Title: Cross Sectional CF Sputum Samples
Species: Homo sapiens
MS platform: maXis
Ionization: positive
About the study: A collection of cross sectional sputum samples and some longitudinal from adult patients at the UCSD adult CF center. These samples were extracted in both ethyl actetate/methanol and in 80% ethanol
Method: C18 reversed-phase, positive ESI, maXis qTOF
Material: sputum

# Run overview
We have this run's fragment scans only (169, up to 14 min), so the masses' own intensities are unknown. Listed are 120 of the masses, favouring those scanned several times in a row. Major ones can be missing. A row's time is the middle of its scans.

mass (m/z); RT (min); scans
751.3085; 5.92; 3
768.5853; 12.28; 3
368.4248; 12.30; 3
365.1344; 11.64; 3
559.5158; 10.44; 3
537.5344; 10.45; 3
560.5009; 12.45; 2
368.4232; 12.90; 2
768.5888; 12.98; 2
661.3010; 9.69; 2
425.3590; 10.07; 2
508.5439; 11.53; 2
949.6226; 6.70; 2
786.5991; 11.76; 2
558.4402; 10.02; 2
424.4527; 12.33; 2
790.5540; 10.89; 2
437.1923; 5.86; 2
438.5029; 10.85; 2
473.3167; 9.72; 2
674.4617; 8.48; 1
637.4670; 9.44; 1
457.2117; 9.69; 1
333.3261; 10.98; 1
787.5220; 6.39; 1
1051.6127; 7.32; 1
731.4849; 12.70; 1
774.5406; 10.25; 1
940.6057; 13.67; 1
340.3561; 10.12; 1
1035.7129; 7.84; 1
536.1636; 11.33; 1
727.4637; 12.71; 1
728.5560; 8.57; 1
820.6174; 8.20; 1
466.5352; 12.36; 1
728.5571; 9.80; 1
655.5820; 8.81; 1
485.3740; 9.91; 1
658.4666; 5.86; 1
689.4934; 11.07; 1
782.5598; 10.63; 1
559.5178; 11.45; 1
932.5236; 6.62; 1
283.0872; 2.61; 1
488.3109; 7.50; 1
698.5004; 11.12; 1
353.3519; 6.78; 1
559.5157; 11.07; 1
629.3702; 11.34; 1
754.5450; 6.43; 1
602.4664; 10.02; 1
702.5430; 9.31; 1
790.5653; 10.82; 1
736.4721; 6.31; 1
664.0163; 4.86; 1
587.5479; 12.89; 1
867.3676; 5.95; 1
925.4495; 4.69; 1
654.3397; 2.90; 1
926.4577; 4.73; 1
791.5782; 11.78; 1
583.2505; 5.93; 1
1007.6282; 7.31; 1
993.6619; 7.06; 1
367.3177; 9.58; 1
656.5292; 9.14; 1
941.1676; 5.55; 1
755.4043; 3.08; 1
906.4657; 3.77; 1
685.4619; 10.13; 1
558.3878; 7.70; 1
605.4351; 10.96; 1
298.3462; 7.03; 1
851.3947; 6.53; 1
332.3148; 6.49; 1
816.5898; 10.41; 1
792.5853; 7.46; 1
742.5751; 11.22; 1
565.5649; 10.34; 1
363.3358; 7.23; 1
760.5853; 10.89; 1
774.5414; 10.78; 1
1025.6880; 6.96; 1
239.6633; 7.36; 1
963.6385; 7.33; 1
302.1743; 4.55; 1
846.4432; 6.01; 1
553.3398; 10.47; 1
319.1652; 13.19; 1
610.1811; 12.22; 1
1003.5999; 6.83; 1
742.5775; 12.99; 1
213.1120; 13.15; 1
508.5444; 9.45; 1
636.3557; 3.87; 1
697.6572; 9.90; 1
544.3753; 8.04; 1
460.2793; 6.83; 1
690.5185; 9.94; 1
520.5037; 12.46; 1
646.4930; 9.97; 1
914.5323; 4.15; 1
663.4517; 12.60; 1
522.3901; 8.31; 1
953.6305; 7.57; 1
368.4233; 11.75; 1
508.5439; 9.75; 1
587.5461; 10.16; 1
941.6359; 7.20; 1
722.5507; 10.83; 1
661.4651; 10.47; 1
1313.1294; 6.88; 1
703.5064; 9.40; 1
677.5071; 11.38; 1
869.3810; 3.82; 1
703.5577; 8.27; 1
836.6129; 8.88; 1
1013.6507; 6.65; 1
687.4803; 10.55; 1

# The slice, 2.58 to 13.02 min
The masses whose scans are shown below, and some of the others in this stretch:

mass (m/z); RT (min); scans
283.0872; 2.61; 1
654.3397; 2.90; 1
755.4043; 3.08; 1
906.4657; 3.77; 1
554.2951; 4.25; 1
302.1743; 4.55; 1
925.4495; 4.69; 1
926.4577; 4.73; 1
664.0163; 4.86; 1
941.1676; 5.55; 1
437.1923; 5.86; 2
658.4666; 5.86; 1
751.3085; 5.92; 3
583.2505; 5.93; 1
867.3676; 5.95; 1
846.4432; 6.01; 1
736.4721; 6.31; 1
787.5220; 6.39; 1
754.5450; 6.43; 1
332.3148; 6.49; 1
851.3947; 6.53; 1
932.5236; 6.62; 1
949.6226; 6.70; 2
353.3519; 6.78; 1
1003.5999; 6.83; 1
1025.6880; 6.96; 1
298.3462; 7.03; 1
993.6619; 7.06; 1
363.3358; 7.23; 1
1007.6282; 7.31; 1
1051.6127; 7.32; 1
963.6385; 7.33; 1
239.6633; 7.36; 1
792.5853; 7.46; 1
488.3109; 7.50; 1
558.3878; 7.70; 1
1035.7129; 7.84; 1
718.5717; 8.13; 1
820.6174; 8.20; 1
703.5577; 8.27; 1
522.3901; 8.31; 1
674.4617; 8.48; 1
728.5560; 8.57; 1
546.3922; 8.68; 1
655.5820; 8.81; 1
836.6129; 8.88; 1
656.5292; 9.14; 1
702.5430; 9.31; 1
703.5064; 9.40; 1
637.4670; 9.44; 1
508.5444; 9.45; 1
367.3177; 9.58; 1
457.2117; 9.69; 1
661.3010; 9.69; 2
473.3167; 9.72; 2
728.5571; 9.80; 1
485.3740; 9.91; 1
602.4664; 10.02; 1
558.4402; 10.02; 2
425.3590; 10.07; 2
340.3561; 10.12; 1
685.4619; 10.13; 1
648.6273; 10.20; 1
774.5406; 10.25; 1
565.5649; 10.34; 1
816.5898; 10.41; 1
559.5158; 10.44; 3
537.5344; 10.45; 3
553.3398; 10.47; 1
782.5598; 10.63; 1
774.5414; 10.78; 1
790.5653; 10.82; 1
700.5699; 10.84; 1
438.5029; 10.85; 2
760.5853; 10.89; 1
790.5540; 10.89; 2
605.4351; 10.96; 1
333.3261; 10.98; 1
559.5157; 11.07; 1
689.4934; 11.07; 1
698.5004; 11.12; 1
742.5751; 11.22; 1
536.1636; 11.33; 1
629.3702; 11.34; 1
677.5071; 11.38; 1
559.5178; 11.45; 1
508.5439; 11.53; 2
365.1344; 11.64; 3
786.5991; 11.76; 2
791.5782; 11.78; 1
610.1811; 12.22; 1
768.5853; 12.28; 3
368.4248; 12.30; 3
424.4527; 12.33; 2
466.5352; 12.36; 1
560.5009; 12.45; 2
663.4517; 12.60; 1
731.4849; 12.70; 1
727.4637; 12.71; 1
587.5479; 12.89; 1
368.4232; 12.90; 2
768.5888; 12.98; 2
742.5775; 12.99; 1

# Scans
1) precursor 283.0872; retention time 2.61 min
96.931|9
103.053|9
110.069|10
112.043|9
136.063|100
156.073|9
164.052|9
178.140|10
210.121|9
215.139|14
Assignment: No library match. No confident formula.

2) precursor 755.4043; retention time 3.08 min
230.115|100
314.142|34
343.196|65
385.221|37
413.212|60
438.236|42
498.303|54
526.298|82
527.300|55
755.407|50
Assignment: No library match. No confident formula.

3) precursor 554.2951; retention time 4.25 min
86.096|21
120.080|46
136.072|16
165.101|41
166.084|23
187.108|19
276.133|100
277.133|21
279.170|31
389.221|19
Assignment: Tentative composition C29H40N5O6+.
Peak assignments:
279.170 C15H23N2O3+
277.133 C18H17N2O+
276.133 C14H18N3O3+
187.108 C8H15N2O3+
165.101 C9H13N2O+
136.072 C3H10N3O3+
120.080 C8H10N+
86.096 C5H12N+

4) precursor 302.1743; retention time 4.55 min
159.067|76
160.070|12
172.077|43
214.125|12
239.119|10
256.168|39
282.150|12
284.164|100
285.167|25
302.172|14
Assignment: Likely formula C18H23NO3 ([M+H]+, ion C18H24NO3+).
Peak assignments:
302.172 C18H24NO3+ precursor
284.164 C18H22NO2+ (loss of H2O)
172.077 C11H10NO+
159.067 C10H9NO+•

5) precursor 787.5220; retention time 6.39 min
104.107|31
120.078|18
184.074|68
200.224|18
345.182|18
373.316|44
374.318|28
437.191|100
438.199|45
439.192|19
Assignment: Tentative composition C41H76N2O10P+.
Peak assignments:
437.191 C19H34O9P+
104.107 C5H14NO+

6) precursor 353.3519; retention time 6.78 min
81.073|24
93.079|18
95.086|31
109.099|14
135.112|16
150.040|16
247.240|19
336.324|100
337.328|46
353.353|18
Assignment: Likely formula C22H44N2O ([M+H]+, ion C22H45N2O+). Much of the strong signal is not assigned to this ion.

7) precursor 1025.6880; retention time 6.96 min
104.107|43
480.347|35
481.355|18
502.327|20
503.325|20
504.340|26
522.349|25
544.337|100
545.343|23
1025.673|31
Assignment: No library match. No confident formula. By mass alone: 104.107 C5H14NO+.

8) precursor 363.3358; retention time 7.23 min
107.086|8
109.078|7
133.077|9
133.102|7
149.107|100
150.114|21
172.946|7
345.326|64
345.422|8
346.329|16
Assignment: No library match. Formula candidates: C23H43N2O+, score 0.91. Top candidate: [M+H]+ of C23H42N2O. Under C23H43N2O+: fragments: 345.326 C23H41N2+, 149.107 C9H13N2+, 107.086 C8H11+. Losses from the precursor: H2O to 345.326.

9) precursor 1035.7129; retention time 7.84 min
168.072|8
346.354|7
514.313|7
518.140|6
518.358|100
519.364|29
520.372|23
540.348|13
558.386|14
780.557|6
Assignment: Tentatively the lipid LPE O-22:3 (C27H52NO6P, [2M+H]+). This ion alone may not settle the call.

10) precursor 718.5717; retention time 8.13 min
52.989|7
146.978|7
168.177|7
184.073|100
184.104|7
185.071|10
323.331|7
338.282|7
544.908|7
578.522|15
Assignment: Likely the lipid PC O-32:1 (C40H80NO7P, [M+H]+).
Peak assignments:
323.331 C22H43O+

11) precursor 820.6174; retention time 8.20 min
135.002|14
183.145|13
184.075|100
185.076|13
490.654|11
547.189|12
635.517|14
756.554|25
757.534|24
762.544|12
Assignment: [M+H]+ of PC O-40:6, C48H86NO7P (rule-based lipid annotation). Only the total of carbons and double bonds is known.
Peak assignments:
762.544 C44H77NO7P+ (loss of C4H10)
635.517 C39H72O4P+

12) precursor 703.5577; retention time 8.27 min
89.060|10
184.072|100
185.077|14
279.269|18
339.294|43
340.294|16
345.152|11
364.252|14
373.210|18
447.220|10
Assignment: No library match. No confident formula. By mass alone: 89.060 C4H9O2+.

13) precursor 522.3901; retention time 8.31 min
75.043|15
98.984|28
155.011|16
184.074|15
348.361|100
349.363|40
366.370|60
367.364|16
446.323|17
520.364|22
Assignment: Tentative composition C27H57NO6P+.

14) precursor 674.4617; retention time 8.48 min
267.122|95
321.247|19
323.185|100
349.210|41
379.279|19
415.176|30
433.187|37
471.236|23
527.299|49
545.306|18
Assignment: Tentative composition C39H64NO8+. This scan alone may not settle the call.
Peak assignments:
433.187 C23H29O8+
323.185 C18H27O5+
321.247 C23H31N+•
267.122 C14H19O5+

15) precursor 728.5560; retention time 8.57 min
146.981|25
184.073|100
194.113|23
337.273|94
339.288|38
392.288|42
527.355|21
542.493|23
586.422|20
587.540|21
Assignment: Tentative composition C41H79NO7P+.

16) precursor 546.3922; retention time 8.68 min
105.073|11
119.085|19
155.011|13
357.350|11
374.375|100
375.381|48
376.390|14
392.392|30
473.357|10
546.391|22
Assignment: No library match. No confident formula. By mass alone: 119.085 C9H11+.

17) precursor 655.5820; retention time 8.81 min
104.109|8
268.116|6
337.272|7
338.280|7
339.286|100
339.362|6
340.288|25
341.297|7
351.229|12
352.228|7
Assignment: Tentative composition C38H80NaO6+. This scan alone may not settle the call.
Peak assignments:
339.362 C23H47O+
339.286 C19H40NaO3+

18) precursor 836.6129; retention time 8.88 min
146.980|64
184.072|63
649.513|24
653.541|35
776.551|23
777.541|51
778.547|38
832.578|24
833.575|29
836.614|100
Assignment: Tentative composition C48H87NO8P+.

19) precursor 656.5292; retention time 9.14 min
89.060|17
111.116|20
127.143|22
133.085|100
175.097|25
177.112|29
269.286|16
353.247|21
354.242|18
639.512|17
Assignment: Tentative composition C34H74NO10+.

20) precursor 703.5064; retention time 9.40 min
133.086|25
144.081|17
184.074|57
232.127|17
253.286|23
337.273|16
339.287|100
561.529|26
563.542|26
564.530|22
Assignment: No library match. No confident formula. By mass alone: 144.081 C10H10N+.

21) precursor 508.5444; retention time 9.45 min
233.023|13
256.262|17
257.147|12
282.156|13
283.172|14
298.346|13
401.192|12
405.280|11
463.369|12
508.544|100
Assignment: Tentative composition C34H70NO+.

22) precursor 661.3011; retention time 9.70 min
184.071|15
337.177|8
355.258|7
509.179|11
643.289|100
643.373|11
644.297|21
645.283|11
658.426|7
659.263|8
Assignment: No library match. Formula candidates: C39H41N4O6+, score 0.18. Losses from the precursor: H2O to 643.289.

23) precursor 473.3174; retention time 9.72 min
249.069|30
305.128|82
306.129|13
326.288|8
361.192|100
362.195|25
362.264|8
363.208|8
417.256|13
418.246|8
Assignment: Likely formula C29H45O3P ([M+H]+, ion C29H46O3P+).
Possible structures for C29H45O3P [M+H]+ (probability):
CC(C)(C)c1ccc(OP(C)(=O)Oc2ccc(C(C)(C)C)cc2C(C)(C)C)c(C(C)(C)C)c1 0.25
bis(2,4-ditert-butylphenyl) methyl phosphite, COP(Oc1ccc(C(C)(C)C)cc1C(C)(C)C)Oc1ccc(C(C)(C)C)cc1C(C)(C)C 0.14
Cc1cc(C(C)(C)C)c(OP(O)Oc2ccc(C(C)(C)C)cc2C(C)(C)C)c(C(C)(C)C)c1 0.11
none of these 0.50
Peak assignments:
417.256 C25H38O3P+ (loss of C4H8)
363.208 C21H32O3P+
361.192 C21H30O3P+
305.128 C17H22O3P+

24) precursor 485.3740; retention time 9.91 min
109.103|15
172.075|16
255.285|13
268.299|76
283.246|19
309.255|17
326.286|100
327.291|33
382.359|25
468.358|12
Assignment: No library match. Formula candidates: C30H49N2O3+, score 0.14.

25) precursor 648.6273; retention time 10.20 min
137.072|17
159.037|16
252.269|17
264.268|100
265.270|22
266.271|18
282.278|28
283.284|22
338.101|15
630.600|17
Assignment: The fragments point to ceramide: Cer 18:1;O2/24:1, C42H81NO3, [M+H]+.
Peak assignments:
282.278 C18H36NO+
264.268 C18H34N+
252.269 C17H34N+

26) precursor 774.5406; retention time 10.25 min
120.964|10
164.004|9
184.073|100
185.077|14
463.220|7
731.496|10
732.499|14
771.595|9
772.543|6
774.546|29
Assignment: Tentative composition C45H77NO7P+. Likely class: Glycerophospholipids.
Peak assignments:
732.499 C42H71NO7P+ (loss of C3H6)
731.496 C43H72O7P+ (loss of C2H5N)

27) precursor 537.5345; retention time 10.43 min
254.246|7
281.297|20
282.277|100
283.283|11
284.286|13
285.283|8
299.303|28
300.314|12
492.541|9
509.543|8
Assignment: Likely formula C34H68N2O2 ([M+H]+, ion C34H69N2O2+).

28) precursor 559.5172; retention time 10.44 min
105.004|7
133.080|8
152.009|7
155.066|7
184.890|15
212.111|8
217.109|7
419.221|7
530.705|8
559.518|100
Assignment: Appears at about the same time as scan 27, and the two masses fit one molecule, C34H68N2O2, as [M+H]+ there and [M+Na]+ here. That would make the ion C34H68N2NaO2+.

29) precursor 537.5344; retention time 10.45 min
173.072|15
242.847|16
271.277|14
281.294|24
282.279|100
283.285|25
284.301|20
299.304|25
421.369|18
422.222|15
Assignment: Tentative composition C34H69N2O2+.

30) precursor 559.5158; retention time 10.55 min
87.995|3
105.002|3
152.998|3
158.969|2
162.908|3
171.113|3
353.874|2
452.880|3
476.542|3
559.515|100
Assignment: Appears at about the same time as scan 27, and the two masses fit one molecule, C34H68N2O2, as [M+H]+ there and [M+Na]+ here. That would make the ion C34H68N2NaO2+.

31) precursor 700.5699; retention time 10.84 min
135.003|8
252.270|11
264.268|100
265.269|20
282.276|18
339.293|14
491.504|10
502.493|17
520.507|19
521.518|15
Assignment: HexCer 18:1;O2/16:0, C40H77NO8, [M+H]+; hexosylceramide by its class-specific fragments.
Peak assignments:
520.507 C34H66NO2+
339.293 C24H37N+•
264.268 C18H34N+

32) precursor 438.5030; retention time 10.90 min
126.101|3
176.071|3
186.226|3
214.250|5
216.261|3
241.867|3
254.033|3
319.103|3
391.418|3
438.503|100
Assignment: Tentative composition C30H64N+.

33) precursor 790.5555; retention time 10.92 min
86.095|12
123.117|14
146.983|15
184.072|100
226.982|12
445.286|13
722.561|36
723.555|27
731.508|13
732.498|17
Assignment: Tentative composition C42H81NO10P+.
Peak assignments:
732.498 C39H73O10P+•
731.508 C39H74NO9P+•
723.555 C39H80O9P+ (loss of C3HNO)
146.983 C4H4O4P+
123.117 C9H15+
86.095 C5H12N+

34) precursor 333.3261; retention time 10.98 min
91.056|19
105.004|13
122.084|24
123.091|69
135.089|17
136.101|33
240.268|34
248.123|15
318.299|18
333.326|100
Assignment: Likely formula C22H40N2 ([M+H]+, ion C22H41N2+).

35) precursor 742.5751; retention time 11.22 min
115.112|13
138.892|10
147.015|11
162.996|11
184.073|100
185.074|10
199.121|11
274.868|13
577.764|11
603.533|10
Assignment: [M+H]+ of PC O-34:3, C42H80NO7P (rule-based lipid annotation).
Peak assignments:
603.533 C39H71O4+
115.112 C7H15O+

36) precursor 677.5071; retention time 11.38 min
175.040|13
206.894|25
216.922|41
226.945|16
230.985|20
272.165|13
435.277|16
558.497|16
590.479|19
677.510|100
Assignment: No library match. No confident formula.

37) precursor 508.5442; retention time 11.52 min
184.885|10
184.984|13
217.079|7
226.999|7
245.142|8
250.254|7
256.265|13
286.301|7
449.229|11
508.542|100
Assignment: Tentative composition C34H70NO+. This scan alone may not settle the call.

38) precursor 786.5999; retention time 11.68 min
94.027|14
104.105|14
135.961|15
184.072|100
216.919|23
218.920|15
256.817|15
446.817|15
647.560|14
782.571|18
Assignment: Tentative composition C44H85NO8P+.

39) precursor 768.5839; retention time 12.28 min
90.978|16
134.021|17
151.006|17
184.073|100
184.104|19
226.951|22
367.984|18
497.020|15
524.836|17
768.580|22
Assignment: Tentative composition C44H83NO7P+. This scan alone may not settle the call. Much of the strong signal is not assigned to this ion.

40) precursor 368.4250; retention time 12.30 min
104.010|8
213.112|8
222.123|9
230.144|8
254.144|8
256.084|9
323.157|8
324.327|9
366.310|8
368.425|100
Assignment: Tentative composition C25H54N+. This scan alone may not settle the call.

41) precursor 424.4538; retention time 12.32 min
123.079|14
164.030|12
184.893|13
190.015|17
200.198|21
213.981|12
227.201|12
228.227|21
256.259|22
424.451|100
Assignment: Tentative composition C28H58NO+. This scan alone may not settle the call. Much of the strong signal is not assigned to this ion.

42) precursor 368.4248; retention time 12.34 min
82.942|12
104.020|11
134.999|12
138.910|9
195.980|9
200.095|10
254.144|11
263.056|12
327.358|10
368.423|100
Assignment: Tentative composition C25H54N+.

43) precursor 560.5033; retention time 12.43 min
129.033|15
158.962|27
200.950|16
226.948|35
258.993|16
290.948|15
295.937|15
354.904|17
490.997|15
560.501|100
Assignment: Tentative composition C34H67NNaO3+. This ion alone may not settle the call. Much of the strong signal is not assigned to this ion.

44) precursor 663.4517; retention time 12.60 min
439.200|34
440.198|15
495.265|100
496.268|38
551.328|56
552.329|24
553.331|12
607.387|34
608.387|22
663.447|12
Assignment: Neutral formula C42H63O4P ([M+H]+); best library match Tris(2,4-di-tert-butylphenyl)phosphate, SMILES CC(C)(C)c1cc(C(C)(C)C)ccc1OP(=O)(Oc1ccc(C(C)(C)C)cc1C(C)(C)C)Oc1ccc(C(C)(C)C)cc1C(C)(C)C.
Peak assignments:
663.447 C42H64O4P+ precursor
607.387 C38H56O4P+ (loss of C4H8)
551.328 C34H48O4P+
495.265 C30H40O4P+
439.200 C26H32O4P+

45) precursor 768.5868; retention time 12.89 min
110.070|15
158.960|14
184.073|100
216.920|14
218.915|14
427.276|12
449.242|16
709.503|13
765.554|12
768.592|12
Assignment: Lipid: PC O-36:4 (C44H82NO7P, [M+H]+).

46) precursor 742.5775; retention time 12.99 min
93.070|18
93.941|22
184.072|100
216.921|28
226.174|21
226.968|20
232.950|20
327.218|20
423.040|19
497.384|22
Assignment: Lipid: PC O-34:3 (C42H80NO7P, [M+H]+).
Peak assignments:
93.070 C7H9+

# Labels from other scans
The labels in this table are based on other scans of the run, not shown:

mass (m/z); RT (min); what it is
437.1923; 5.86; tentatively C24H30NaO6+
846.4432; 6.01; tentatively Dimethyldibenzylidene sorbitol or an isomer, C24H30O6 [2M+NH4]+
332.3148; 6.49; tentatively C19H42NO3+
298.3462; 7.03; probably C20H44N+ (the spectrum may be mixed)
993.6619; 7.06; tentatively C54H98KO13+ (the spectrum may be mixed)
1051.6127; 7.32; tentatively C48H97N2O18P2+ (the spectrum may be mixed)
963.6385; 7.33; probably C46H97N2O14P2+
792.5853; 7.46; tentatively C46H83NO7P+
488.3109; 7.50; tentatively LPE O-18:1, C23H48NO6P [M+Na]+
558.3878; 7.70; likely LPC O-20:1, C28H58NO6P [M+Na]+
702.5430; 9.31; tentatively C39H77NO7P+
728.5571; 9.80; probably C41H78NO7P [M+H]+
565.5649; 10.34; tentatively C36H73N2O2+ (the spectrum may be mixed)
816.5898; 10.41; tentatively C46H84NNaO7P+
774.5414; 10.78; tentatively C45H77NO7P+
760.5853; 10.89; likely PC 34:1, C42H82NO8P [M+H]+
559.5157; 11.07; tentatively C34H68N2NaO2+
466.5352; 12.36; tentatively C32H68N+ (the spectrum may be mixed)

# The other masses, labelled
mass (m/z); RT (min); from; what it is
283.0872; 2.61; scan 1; unassigned
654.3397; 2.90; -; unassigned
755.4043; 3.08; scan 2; unassigned
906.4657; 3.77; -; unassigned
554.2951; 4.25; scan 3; tentatively C29H40N5O6+
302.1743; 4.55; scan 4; probably C18H23NO3 [M+H]+
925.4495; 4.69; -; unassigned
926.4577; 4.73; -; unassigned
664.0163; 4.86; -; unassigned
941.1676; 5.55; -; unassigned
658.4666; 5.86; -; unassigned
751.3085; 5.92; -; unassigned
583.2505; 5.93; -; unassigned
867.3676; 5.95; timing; probably [2M+K]+ of the molecule that gives 846.4432 (tentatively Dimethyldibenzylidene sorbitol or an isomer)
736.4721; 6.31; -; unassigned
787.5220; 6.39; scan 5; tentatively C41H76N2O10P+
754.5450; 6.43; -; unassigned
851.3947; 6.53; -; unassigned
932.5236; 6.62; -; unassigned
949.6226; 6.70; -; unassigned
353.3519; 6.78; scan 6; probably C22H44N2O [M+H]+ (the spectrum may be mixed)
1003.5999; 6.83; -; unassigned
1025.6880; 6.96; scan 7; unassigned
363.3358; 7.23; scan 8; unassigned
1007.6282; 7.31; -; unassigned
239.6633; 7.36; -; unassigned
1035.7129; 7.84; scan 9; tentatively LPE O-22:3, C27H52NO6P [2M+H]+
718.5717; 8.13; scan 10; likely PC O-32:1, C40H80NO7P [M+H]+
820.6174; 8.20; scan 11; PC O-40:6, C48H86NO7P [M+H]+
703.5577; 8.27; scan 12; unassigned
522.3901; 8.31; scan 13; tentatively C27H57NO6P+
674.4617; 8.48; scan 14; tentatively C39H64NO8+
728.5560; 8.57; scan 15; tentatively C41H79NO7P+
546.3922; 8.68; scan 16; unassigned
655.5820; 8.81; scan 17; tentatively C38H80NaO6+
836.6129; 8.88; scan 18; tentatively C48H87NO8P+
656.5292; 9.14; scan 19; tentatively C34H74NO10+
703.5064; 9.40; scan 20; unassigned
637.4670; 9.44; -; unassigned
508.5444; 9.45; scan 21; tentatively C34H70NO+
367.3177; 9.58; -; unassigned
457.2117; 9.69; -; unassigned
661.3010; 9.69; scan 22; unassigned
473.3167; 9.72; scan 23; probably C29H45O3P [M+H]+
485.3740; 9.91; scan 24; unassigned
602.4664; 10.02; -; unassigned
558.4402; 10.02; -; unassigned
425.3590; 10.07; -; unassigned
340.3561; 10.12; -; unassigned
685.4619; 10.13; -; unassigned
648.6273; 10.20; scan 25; Cer 18:1;O2/24:1, C42H81NO3 [M+H]+
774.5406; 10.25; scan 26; tentatively C45H77NO7P+
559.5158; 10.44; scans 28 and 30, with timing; probably [M+Na]+ of the molecule that gives 537.5344 (C34H68N2O2)
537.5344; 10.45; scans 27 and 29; probably C34H68N2O2 [M+H]+
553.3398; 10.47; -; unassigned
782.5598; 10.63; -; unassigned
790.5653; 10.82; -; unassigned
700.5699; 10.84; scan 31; HexCer 18:1;O2/16:0, C40H77NO8 [M+H]+
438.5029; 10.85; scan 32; tentatively C30H64N+
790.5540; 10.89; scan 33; tentatively C42H81NO10P+
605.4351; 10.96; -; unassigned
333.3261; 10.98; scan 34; probably C22H40N2 [M+H]+
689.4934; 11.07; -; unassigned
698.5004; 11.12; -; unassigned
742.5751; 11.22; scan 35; PC O-34:3, C42H80NO7P [M+H]+
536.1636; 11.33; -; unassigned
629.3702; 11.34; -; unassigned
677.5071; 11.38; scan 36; unassigned
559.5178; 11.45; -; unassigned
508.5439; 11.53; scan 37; tentatively C34H70NO+
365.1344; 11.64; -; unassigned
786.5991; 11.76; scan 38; tentatively C44H85NO8P+
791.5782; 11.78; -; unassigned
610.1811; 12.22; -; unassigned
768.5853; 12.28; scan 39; tentatively C44H83NO7P+ (the spectrum may be mixed)
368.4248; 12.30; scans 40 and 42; tentatively C25H54N+
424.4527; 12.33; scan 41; tentatively C28H58NO+ (the spectrum may be mixed)
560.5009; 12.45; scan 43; tentatively C34H67NNaO3+ (the spectrum may be mixed)
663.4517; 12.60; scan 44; putatively Tris(2,4-di-tert-butylphenyl)phosphate, C42H63O4P [M+H]+, usually a lab contaminant
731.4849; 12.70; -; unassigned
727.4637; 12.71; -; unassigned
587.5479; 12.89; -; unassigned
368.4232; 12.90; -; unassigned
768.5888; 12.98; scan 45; PC O-36:4, C44H82NO7P [M+H]+
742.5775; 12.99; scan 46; PC O-34:3, C42H80NO7P [M+H]+

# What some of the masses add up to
- At 6.01 min, 2 masses probably come from one molecule, tentatively Dimethyldibenzylidene sorbitol or an isomer (C24H30O6): 846.4432 [2M+NH4]+ and 867.3676 [2M+K]+.
- At 10.45 min, 2 masses probably come from one molecule, C34H68N2O2: 537.5344 [M+H]+ and 559.5158 [M+Na]+.